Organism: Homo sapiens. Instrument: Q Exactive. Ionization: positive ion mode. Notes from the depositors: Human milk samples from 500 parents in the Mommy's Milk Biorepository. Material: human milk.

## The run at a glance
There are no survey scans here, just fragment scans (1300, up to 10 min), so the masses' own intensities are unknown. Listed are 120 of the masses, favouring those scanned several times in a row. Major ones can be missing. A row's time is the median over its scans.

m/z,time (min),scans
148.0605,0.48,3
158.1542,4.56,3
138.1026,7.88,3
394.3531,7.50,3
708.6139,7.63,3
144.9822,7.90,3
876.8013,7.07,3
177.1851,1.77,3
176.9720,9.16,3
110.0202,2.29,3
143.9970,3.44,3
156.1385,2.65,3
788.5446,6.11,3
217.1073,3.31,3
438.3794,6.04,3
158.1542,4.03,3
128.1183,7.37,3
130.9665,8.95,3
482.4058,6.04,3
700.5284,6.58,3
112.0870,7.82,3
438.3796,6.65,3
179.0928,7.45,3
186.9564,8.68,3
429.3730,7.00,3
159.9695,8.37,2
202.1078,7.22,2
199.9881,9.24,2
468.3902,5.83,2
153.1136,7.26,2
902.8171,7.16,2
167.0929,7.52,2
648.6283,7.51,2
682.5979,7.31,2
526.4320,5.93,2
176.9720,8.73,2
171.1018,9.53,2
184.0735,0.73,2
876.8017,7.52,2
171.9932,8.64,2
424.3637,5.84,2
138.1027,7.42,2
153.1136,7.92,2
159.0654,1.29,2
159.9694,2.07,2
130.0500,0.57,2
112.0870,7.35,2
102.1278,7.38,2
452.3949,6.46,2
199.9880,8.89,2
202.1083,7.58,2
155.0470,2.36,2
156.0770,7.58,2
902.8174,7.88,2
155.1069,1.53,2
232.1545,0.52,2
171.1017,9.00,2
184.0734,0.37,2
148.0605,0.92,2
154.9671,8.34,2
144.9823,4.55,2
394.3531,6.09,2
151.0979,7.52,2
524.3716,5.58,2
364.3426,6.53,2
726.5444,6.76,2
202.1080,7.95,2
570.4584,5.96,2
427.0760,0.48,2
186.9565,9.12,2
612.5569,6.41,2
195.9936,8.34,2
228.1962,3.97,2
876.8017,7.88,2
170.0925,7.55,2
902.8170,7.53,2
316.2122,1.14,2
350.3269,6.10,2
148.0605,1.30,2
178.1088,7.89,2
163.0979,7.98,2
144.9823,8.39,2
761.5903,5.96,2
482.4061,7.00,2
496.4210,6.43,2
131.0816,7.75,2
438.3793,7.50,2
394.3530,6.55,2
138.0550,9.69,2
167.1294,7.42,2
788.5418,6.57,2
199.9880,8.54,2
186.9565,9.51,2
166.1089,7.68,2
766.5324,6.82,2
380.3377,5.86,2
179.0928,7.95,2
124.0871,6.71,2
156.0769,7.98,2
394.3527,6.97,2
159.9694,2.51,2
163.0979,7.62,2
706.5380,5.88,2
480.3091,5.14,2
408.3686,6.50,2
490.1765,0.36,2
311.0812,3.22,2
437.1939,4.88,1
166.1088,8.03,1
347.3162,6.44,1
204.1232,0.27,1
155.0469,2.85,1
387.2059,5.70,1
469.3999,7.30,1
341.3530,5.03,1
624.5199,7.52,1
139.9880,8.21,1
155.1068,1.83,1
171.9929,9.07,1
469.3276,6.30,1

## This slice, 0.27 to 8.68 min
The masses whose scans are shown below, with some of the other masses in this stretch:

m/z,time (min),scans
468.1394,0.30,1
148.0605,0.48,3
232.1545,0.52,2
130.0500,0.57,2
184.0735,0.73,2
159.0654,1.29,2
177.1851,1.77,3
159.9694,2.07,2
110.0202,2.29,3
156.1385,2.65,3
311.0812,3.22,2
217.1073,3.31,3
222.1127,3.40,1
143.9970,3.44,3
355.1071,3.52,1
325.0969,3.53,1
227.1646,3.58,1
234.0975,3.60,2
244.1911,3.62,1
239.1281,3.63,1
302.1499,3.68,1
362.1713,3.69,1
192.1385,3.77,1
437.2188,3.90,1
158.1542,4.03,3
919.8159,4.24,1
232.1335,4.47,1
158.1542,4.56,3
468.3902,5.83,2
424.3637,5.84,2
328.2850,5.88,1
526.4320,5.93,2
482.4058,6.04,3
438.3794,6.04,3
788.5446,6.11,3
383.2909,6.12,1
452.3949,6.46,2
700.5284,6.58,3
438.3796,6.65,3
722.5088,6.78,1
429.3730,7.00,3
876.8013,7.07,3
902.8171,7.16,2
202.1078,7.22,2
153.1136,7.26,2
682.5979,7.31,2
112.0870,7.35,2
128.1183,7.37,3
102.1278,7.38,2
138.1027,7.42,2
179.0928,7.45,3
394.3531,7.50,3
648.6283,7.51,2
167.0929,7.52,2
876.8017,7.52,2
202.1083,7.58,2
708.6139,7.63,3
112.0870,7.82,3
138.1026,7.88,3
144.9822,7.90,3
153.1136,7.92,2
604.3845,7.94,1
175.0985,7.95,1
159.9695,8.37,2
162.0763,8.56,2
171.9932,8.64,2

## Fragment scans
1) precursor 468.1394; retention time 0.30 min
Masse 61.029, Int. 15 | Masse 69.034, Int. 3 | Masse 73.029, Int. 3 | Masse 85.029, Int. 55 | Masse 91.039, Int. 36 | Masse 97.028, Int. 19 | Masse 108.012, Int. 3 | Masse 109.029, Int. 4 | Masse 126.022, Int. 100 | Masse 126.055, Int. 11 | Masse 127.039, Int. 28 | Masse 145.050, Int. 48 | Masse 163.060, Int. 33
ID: Low-mass fragments fit 163.060 C6H11O5+, 145.050 C6H9O4+, 127.039 C6H7O3+, 126.055 C6H8NO2+, 97.028 C5H5O2+, 91.039 C3H7O3+, 85.029 C4H5O2+, 61.029 C2H5O2+. No confident formula. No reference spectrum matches.

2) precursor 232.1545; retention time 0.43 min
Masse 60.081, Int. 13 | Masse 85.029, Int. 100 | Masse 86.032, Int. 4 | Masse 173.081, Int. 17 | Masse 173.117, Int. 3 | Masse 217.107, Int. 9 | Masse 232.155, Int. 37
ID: [M]+ of CAR 4:0, C11H22NO4; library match, given at the level the spectrum supports. The spectrum gives chain length, not branching or attachment site.
Annotated peaks: 232.155: precursor; 173.081: C8H13O4+ (C3H9N lost); 85.029: C4H5O2+; 60.081: C3H10N+

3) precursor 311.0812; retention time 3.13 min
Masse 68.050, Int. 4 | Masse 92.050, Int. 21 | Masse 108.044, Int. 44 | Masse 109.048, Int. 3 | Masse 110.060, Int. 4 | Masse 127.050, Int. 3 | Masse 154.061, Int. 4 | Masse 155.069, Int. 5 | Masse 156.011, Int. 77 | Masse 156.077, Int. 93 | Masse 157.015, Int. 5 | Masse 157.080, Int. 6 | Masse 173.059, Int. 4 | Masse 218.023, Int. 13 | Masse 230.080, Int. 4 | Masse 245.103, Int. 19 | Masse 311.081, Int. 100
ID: Putatively Sulfadimethoxine (C12H14N4O4S, [M+H]+): COc1cc(NS(=O)(=O)c2ccc(N)cc2)nc(OC)n1 Alternative with the same formula: Sulfadoxine (COc1ncnc(NS(=O)(=O)c2ccc(N)cc2)c1OC).
Annotated peaks: 311.081: precursor; 245.103: C12H13N4O2+ (H2O2S lost); 218.023: C6H8N3O4S+ (C6H7N lost); 156.077: C6H10N3O2+; 156.011: C6H6NO2S+; 154.061: C6H8N3O2+; 127.050: C5H7N2O2+; 110.060: C6H8NO+; 108.044: C6H6NO+; 92.050: C6H6N+

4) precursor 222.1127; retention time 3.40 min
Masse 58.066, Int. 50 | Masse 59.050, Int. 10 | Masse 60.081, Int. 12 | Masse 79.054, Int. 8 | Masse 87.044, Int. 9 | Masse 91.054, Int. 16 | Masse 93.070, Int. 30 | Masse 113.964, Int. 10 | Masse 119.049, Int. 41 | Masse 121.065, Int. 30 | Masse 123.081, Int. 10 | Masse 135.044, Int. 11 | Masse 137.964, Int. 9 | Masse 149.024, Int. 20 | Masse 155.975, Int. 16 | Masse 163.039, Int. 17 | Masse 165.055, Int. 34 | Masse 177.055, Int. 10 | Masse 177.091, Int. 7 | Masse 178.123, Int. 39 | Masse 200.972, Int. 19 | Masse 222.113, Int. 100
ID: Composition C12H16NO3+; not identified further. Estimated probability 0.99.
Annotated peaks: 222.113: precursor; 178.123: C11H16NO+ (CO2 lost); 177.091: C11H13O2+ (CH3NO lost); 177.055: C10H9O3+ (C2H7N lost); 165.055: C9H9O3+ (C3H7N lost); 163.039: C9H7O3+ (C3H9N lost); 149.024: C8H5O3+ (C4H11N lost); 135.044: C8H7O2+ (C4H9NO lost); 123.081: C8H11O+ (C4H5NO2 lost); 121.065: C8H9O+; 119.049: C8H7O+; 93.070: C7H9+; 91.054: C7H7+; 87.044: C4H7O2+; 79.054: C6H7+; 60.081: C3H10N+; 59.050: C3H7O+; 58.066: C3H8N+

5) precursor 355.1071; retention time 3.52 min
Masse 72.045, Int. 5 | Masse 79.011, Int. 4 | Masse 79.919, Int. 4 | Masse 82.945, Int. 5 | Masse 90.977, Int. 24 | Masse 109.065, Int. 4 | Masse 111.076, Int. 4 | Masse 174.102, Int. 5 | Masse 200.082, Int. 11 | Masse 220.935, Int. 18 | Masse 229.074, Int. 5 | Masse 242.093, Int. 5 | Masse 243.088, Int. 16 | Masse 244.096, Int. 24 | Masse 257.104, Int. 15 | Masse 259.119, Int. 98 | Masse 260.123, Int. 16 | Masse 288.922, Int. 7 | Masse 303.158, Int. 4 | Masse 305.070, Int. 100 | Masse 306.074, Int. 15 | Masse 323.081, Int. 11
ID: Likely formula C14H18N4O5S ([M+H]+, ion C14H19N4O5S+). Estimated probability 0.94.
Annotated peaks: 323.081: C13H15N4O4S+ (CH4O lost); 305.070: C13H13N4O3S+; 259.119: C13H15N4O2+ (CH4O3S lost); 257.104: C13H13N4O2+; 244.096: C12H12N4O2+•; 243.088: C12H11N4O2+; 242.093: C13H12N3O2+; 200.082: C11H10N3O+; 174.102: C10H12N3+; 109.065: C7H9O+; 72.045: C3H6NO+

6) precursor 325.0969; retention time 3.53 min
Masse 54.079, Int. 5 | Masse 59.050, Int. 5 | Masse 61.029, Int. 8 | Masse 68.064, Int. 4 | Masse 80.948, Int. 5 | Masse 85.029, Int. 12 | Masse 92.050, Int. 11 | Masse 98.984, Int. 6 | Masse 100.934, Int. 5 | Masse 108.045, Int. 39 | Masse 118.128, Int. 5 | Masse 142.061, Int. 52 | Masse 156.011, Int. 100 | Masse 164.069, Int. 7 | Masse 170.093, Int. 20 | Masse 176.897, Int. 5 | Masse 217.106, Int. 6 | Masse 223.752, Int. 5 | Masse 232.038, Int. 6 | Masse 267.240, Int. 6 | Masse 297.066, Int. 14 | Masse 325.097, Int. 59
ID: Likely formula C13H16N4O4S ([M+H]+, ion C13H17N4O4S+). Estimated probability 0.96. Likely class: Benzene and substituted derivatives.
Structure candidates for C13H16N4O4S [M+H]+, most likely first: CCOc1nc(NS(=O)(=O)c2ccc(N)cc2)cc(OC)n1 (in silico) (0.09); CCOc1cc(NS(=O)(=O)c2ccc(N)cc2)nc(OC)n1 (in silico) (0.05); CCOc1cc(OC)nc(NS(=O)(=O)c2ccc(N)cc2)n1 (in silico) (0.03); something else (0.83)
Annotated peaks: 325.097: precursor; 297.066: C11H13N4O4S+ (C2H4 lost); 232.038: C7H10N3O4S+ (C6H7N lost); 170.093: C7H12N3O2+; 156.011: C6H6NO2S+; 142.061: C5H8N3O2+; 108.045: C6H6NO+; 92.050: C6H6N+; 85.029: C4H5O2+; 61.029: C2H5O2+; 59.050: C3H7O+

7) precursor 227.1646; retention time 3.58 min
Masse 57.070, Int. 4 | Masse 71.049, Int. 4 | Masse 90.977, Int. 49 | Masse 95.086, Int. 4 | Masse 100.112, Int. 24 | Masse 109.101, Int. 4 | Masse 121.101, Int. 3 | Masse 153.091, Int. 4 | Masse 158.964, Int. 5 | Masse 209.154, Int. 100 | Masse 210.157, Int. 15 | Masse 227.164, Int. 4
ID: Likely formula C13H22O3 ([M+H]+, ion C13H23O3+). Estimated probability 0.95.
Annotated peaks: 227.164: precursor; 209.154: C13H21O2+ (H2O lost); 153.091: C9H13O2+ (C4H10O lost); 95.086: C7H11+

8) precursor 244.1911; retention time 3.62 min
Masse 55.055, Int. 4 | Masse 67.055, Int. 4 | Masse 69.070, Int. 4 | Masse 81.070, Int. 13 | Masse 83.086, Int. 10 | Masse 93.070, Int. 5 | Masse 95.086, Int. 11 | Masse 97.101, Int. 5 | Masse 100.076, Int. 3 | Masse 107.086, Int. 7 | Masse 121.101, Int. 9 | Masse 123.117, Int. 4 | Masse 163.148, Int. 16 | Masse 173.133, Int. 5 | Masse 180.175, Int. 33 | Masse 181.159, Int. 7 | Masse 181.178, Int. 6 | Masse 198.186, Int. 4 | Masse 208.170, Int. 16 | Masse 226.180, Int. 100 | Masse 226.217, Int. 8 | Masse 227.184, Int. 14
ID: Likely formula C13H25NO3 ([M+H]+, ion C13H26NO3+). Estimated probability 0.97. Likely class: Fatty Acyls.
Structure candidates for C13H25NO3 [M+H]+, most likely first: 13-amino-13-oxotridecanoic acid, NC(=O)CCCCCCCCCCCC(=O)O (in silico) (0.21); something else (0.79)
Annotated peaks: 226.180: C13H24NO2+ (H2O lost); 208.170: C13H22NO+ (2 H2O lost); 198.186: C12H24NO+ (CH2O2 lost); 181.159: C12H21O+ (CH5NO2 lost); 180.175: C12H22N+ (CH2O2 + H2O lost); 173.133: C13H17+; 163.148: C12H19+; 121.101: C9H13+; 107.086: C8H11+; 97.101: C7H13+; 95.086: C7H11+; 93.070: C7H9+; 83.086: C6H11+; 81.070: C6H9+; 69.070: C5H9+

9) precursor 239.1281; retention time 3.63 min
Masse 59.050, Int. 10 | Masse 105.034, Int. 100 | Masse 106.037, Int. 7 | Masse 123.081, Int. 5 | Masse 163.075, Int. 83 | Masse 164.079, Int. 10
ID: Likely formula C13H18O4 ([M+H]+, ion C13H19O4+). Estimated probability 0.98.
Structure candidates for C13H18O4 [M+H]+, most likely first: 2-[2-(2-methoxyethoxy)ethoxy]-1-phenylethanone, COCCOCCOCC(=O)c1ccccc1 (0.14); 1-(2-hydroxypropoxy)propan-2-yl benzoate, CC(O)COCC(C)OC(=O)c1ccccc1 (0.09); something else (0.77)
Annotated peaks: 163.075: C10H11O2+ (C3H8O2 lost); 123.081: C8H11O+; 105.034: C7H5O+; 59.050: C3H7O+

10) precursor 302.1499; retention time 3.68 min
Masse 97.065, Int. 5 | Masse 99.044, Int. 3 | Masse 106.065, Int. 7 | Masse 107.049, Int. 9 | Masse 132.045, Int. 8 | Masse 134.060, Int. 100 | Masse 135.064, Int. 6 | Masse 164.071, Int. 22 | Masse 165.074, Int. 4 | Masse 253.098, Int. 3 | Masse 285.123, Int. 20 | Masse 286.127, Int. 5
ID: Likely formula C16H16N2O3 ([M+NH4]+, ion C16H20N3O3+). Estimated probability 0.87.
Structure candidates for C16H16N2O3 [M+NH4]+, most likely first: COC(=O)Nc1ccc(Cc2ccc(NC=O)cc2)cc1 (in silico) (0.19); something else (0.81)
Annotated peaks: 285.123: C16H17N2O3+ (NH3 lost); 164.071: C9H10NO2+; 134.060: C8H8NO+; 132.045: C8H6NO+; 107.049: C7H7O+; 106.065: C7H8N+; 97.065: C6H9O+

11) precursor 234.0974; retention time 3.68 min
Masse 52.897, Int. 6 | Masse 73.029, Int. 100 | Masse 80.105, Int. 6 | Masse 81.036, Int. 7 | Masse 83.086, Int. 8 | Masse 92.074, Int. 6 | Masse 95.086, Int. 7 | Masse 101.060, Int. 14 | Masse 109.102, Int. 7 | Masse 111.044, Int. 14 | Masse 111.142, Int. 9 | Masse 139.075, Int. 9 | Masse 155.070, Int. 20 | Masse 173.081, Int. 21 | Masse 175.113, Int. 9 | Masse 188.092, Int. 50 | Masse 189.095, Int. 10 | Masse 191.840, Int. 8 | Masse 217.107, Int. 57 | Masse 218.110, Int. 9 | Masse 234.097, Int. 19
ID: Composition C9H16NO6+; not identified further. Estimated probability 0.97.
Structure candidates for C9H15NO6 [M+H]+, most likely first: 2-[bis(2-formyloxyethyl)amino]ethyl formate, O=COCCN(CCOC=O)CCOC=O (0.16); 2-[(1-carboxy-2-methylpropyl)amino]butanedioic acid, CC(C)C(NC(CC(=O)O)C(=O)O)C(=O)O (0.04); 2-[[(1S)-1-carboxyethyl]amino]hexanedioic acid, CC(NC(CCCC(=O)O)C(=O)O)C(=O)O (0.03); something else (0.77)
Annotated peaks: 234.097: precursor; 188.092: C8H14NO4+ (CH2O2 lost); 173.081: C8H13O4+ (CH3NO2 lost); 155.070: C8H11O3+ (CH5NO3 lost); 139.075: C8H11O2+ (CH5NO4 lost); 111.044: C6H7O2+; 109.102: C8H13+; 101.060: C5H9O2+; 95.086: C7H11+; 83.086: C6H11+; 73.029: C3H5O2+

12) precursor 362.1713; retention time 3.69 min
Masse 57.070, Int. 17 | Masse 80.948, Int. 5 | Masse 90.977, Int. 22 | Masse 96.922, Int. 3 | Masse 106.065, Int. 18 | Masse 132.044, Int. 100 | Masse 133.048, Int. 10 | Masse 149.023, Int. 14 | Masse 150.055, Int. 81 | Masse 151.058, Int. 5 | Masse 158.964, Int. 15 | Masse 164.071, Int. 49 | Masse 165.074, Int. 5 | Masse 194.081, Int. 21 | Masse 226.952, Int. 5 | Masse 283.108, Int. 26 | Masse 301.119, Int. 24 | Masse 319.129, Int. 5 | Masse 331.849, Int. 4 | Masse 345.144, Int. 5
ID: Likely formula C18H20N2O5 ([M+NH4]+, ion C18H24N3O5+). Estimated probability 0.97. Likely class: Benzene and substituted derivatives.
Structure candidates for C18H20N2O5 [M+NH4]+, most likely first: COC(=O)Nc1ccc(Cc2ccc(NC(=O)OCCO)cc2)cc1 (in silico) (0.22); something else (0.78)
Annotated peaks: 319.129: C16H19N2O5+ (C2H5N lost); 301.119: C16H17N2O4+ (C2H7NO lost); 283.108: C16H15N2O3+; 194.081: C10H12NO3+; 164.071: C9H10NO2+; 150.055: C8H8NO2+; 149.023: C8H5O3+; 132.044: C8H6NO+; 106.065: C7H8N+; 57.070: C4H9+

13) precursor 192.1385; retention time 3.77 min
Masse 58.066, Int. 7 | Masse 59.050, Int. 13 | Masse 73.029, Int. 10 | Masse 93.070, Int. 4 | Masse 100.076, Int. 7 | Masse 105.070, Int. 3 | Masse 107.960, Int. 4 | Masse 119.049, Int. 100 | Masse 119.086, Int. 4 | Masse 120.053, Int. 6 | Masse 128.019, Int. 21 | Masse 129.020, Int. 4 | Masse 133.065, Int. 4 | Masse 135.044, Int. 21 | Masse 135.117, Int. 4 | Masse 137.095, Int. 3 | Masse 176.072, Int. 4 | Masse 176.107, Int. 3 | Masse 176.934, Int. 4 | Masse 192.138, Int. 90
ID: Composition C12H18NO+; not identified further. Estimated probability 1.00. Likely class: Benzene and substituted derivatives.
Annotated peaks: 192.138: precursor; 135.117: C10H15+ (C2H3NO lost); 119.049: C8H7O+ (C4H11N lost); 100.076: C5H10NO+ (C7H8 lost); 59.050: C3H7O+; 58.066: C3H8N+

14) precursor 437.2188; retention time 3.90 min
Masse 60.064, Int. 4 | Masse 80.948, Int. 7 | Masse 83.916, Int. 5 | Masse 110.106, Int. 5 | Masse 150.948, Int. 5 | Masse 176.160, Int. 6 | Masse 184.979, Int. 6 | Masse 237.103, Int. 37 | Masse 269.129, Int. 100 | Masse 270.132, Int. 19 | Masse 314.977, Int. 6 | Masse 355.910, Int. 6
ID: Candidate ion formulas, none certain: C24H29N4O4+ 0.33. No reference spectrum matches.

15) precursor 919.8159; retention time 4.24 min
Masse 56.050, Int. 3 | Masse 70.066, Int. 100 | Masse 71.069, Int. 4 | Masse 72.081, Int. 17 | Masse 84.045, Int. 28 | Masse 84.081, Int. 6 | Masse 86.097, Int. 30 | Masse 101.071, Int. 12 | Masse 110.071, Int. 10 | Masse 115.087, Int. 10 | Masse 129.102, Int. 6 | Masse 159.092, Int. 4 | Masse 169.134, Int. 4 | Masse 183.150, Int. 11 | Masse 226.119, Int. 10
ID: Low-mass fragments fit 129.102 C6H13N2O+, 115.087 C5H11N2O+, 110.071 C5H8N3+, 101.071 C4H9N2O+, 86.097 C5H12N+, 84.081 C5H10N+, 84.045 C4H6NO+, 72.081 C4H10N+, 70.066 C4H8N+. No confident formula. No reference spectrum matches.

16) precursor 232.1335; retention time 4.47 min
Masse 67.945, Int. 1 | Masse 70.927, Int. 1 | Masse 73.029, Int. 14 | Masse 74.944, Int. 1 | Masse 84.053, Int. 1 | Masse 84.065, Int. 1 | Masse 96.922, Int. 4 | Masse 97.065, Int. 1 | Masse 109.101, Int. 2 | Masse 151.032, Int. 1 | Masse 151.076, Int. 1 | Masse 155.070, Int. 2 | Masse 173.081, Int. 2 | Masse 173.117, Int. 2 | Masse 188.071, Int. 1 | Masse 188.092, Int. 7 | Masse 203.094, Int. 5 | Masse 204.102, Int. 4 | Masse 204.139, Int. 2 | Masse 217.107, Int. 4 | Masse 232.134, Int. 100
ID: Best structure, with high confidence: 7-Diethylamino-4-methylcoumarin, CCN(CC)c1ccc2c(C)cc(=O)oc2c1 (C14H17NO2, [M+H]+). Estimated probability 0.90.
Structure candidates for C14H17NO2 [M+H]+, most likely first: 7-Diethylamino-4-methylcoumarin, CCN(CC)c1ccc2c(C)cc(=O)oc2c1 (0.90); something else (0.10)
Annotated peaks: 232.134: precursor; 204.139: C13H18NO+ (CO lost); 204.102: C12H14NO2+ (C2H4 lost); 203.094: C12H13NO2+•; 188.071: C11H10NO2+ (C3H8 lost); 151.076: C9H11O2+ (C5H7N lost); 109.101: C8H13+; 97.065: C6H9O+; 73.029: C3H5O2+

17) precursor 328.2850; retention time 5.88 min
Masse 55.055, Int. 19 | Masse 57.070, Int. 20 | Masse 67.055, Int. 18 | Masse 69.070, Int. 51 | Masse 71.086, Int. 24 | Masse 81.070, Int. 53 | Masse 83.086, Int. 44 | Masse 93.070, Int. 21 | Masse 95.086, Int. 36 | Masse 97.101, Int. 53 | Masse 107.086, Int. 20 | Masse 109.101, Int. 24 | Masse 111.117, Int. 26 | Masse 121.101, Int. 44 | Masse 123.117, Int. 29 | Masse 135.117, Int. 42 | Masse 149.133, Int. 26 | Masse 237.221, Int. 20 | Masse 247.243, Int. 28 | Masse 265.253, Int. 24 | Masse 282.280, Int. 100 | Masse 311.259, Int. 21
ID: Likely formula C19H37NO3 ([M+H]+, ion C19H38NO3+). Estimated probability 0.88.
Annotated peaks: 311.259: C19H35O3+ (NH3 lost); 282.280: C18H36NO+ (CH2O2 lost); 265.253: C18H33O+ (CH5NO2 lost); 247.243: C18H31+; 237.221: C16H29O+ (C3H9NO2 lost); 149.133: C11H17+; 135.117: C10H15+; 123.117: C9H15+; 121.101: C9H13+; 111.117: C8H15+; 109.101: C8H13+; 107.086: C8H11+; 97.101: C7H13+; 95.086: C7H11+; 93.070: C7H9+; 83.086: C6H11+; 81.070: C6H9+; 71.086: C5H11+; 69.070: C5H9+; 67.055: C5H7+; 57.070: C4H9+; 55.055: C4H7+

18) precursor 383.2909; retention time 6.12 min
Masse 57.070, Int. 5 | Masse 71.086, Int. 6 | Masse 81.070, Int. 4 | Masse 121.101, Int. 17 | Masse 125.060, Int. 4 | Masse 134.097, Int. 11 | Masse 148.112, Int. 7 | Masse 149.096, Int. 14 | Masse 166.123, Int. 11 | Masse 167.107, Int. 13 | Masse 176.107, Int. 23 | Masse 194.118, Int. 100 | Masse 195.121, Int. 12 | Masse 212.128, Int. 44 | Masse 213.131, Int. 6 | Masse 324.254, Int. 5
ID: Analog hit: a known compound | CC(=O)OCCc1ccc(OCC(O)CNC(C)(C)C)cc1 | [M+NH4]+ | delta +56.0626 | +C4H8. So [M+NH4]+ of C21H35NO4. The scaffold is a hypothesis.
Annotated peaks: 324.254: C19H34NO3+ (C2H5NO lost); 212.128: C11H18NO3+; 194.118: C11H16NO2+; 176.107: C11H14NO+; 167.107: C10H15O2+; 166.123: C10H16NO+; 149.096: C10H13O+; 148.112: C10H14N+; 134.097: C9H12N+; 125.060: C7H9O2+; 121.101: C9H13+; 81.070: C6H9+; 57.070: C4H9+

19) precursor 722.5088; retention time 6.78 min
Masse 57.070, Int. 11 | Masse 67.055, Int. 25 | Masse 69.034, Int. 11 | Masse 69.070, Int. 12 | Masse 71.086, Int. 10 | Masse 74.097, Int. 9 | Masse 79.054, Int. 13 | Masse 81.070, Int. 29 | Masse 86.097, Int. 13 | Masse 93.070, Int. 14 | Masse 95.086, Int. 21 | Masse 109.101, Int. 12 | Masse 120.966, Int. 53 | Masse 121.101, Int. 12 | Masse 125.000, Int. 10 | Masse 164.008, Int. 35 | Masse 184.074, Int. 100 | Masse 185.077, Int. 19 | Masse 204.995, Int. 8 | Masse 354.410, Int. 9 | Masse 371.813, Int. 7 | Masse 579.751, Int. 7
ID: Ion formula probably C39H74NNaO7P+. Estimated probability 0.84. Likely class: Glycerophospholipids.
Annotated peaks: 354.410: C24H52N+; 164.008: C2H8NNaO4P+; 121.101: C9H13+; 109.101: C8H13+; 95.086: C7H11+; 93.070: C7H9+; 86.097: C5H12N+; 81.070: C6H9+; 79.054: C6H7+; 74.097: C4H12N+; 71.086: C5H11+; 69.070: C5H9+; 69.034: C4H5O+; 67.055: C5H7+; 57.070: C4H9+

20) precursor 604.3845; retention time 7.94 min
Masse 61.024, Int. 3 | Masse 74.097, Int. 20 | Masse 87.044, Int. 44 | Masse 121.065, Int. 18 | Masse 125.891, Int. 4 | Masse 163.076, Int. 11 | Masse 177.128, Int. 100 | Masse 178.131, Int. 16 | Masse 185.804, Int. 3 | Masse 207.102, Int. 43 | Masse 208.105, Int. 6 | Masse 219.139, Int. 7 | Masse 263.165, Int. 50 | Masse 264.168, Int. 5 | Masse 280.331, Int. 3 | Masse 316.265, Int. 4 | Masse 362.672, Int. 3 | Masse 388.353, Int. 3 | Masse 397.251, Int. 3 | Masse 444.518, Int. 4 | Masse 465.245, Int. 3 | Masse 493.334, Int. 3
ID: Composition C34H54NO8+; not identified further. Estimated probability 0.98. Likely class: Benzene and substituted derivatives.
Annotated peaks: 263.165: C16H23O3+; 219.139: C14H19O2+; 207.102: C12H15O3+; 177.128: C12H17O+; 163.076: C10H11O2+; 121.065: C8H9O+; 87.044: C4H7O2+

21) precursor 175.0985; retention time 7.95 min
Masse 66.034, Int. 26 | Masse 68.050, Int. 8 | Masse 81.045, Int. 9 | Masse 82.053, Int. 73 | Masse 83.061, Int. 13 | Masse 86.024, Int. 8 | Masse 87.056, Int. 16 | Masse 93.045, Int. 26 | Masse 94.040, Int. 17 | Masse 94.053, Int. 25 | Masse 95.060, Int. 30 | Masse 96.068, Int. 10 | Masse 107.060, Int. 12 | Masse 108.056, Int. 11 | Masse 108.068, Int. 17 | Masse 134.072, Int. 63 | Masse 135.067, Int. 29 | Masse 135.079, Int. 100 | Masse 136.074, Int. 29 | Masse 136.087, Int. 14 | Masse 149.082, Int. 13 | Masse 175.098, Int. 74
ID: Composition C9H11N4+; not identified further. Estimated probability 1.00.
Annotated peaks: 175.098: precursor; 149.082: C7H9N4+ (C2H2 lost); 136.087: C7H10N3+ (C2HN lost); 136.074: C6H8N4+•; 135.079: C7H9N3+•; 135.067: C6H7N4+ (C3H4 lost); 134.072: C7H8N3+ (C2H3N lost); 108.068: C6H8N2+•; 108.056: C5H6N3+ (C4H5N lost); 107.060: C6H7N2+ (C3H4N2 lost); 95.060: C5H7N2+ (C4H4N2 lost); 94.053: C5H6N2+•; 94.040: C4H4N3+ (C5H7N lost); 93.045: C5H5N2+ (C4H6N2 lost); 83.061: C4H7N2+ (C5H4N2 lost); 81.045: C4H5N2+ (C5H6N2 lost); 68.050: C4H6N+; 66.034: C4H4N+

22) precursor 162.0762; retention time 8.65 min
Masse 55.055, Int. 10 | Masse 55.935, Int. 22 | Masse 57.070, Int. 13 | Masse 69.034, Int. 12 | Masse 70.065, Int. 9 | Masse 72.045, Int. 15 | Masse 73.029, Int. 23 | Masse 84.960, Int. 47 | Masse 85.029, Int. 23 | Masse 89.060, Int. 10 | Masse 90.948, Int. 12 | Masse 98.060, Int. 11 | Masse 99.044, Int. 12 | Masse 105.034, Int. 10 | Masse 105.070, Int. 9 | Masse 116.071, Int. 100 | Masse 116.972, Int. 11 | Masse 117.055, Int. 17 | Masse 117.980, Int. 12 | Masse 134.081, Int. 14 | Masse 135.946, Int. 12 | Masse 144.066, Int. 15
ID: Composition C6H12NO4+; not identified further. Estimated probability 0.99.
Annotated peaks: 144.066: C6H10NO3+ (H2O lost); 134.081: C5H12NO3+ (CO lost); 117.055: C5H9O3+ (CH3NO lost); 116.071: C5H10NO2+ (CH2O2 lost); 99.044: C5H7O2+ (CH5NO2 lost); 98.060: C5H8NO+ (CH2O2 + H2O lost); 89.060: C4H9O2+ (C2H3NO2 lost); 85.029: C4H5O2+ (C2H7NO2 lost); 73.029: C3H5O2+ (C3H7NO2 lost); 72.045: C3H6NO+ (C3H6O3 lost); 70.065: C4H8N+ (C2H4O4 lost); 69.034: C4H5O+ (C2H7NO3 lost); 57.070: C4H9+; 55.055: C4H7+

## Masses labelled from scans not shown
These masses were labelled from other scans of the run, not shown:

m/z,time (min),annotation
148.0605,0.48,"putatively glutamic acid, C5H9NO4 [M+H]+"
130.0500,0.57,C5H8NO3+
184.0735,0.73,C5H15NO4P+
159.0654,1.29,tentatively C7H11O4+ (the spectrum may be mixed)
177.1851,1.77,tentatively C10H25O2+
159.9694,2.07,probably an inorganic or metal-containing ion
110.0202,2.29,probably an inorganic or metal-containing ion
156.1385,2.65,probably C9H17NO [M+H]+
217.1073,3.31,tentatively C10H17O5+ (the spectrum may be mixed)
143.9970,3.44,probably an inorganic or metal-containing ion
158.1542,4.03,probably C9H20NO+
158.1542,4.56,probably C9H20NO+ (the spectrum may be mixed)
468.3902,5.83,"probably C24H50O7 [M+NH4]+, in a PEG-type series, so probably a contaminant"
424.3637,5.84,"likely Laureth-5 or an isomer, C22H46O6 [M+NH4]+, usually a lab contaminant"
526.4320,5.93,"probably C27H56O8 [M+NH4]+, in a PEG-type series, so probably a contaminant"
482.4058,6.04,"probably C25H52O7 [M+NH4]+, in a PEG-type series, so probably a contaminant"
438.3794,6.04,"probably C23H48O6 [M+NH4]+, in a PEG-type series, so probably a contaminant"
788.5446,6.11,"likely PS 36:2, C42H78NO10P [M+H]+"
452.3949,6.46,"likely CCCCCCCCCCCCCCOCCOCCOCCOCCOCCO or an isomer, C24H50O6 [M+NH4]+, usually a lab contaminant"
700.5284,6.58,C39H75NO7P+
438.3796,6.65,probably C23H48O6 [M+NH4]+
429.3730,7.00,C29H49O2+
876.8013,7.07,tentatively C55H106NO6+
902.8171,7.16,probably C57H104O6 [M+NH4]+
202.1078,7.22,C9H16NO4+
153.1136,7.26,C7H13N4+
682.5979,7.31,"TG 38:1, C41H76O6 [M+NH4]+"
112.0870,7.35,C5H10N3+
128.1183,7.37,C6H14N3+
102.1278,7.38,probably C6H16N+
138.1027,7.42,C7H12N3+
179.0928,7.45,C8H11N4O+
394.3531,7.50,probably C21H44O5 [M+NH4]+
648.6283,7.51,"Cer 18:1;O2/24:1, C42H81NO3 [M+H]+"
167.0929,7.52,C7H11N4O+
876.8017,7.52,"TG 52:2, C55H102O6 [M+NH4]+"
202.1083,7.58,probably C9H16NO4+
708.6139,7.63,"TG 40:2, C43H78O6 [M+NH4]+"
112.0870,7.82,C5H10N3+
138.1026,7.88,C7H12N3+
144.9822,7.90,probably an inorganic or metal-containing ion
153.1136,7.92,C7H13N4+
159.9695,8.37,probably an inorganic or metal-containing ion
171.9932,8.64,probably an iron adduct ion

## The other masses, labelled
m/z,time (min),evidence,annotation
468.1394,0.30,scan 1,no label
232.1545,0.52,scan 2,"putatively CAR 4:0, C11H22NO4 [M]+"
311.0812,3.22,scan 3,"putatively Sulfadimethoxine or an isomer, C12H14N4O4S [M+H]+, often an added standard"
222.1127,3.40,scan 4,C12H16NO3+
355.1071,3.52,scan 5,probably C14H18N4O5S [M+H]+
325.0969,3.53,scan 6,probably C13H16N4O4S [M+H]+
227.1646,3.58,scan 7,probably C13H22O3 [M+H]+
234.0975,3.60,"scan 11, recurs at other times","C9H16NO6+ (perhaps background, or a peak's tail)"
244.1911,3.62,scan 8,probably C13H25NO3 [M+H]+
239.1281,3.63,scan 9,probably C13H18O4 [M+H]+
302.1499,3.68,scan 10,probably C16H16N2O3 [M+NH4]+
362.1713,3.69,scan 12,probably C18H20N2O5 [M+NH4]+
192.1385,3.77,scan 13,C12H18NO+
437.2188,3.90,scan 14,no label
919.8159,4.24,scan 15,no label
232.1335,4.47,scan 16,"7-Diethylamino-4-methylcoumarin, C14H17NO2 [M+H]+, usually a lab contaminant"
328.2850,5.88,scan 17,probably C19H37NO3 [M+H]+
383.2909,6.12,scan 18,probably C21H35NO4 [M+NH4]+
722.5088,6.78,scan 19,tentatively C39H74NNaO7P+
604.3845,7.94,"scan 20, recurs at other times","C34H54NO8+ (perhaps background, or a peak's tail)"
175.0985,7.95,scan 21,C9H11N4+
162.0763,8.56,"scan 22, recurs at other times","C6H12NO4+ (perhaps background, or a peak's tail)"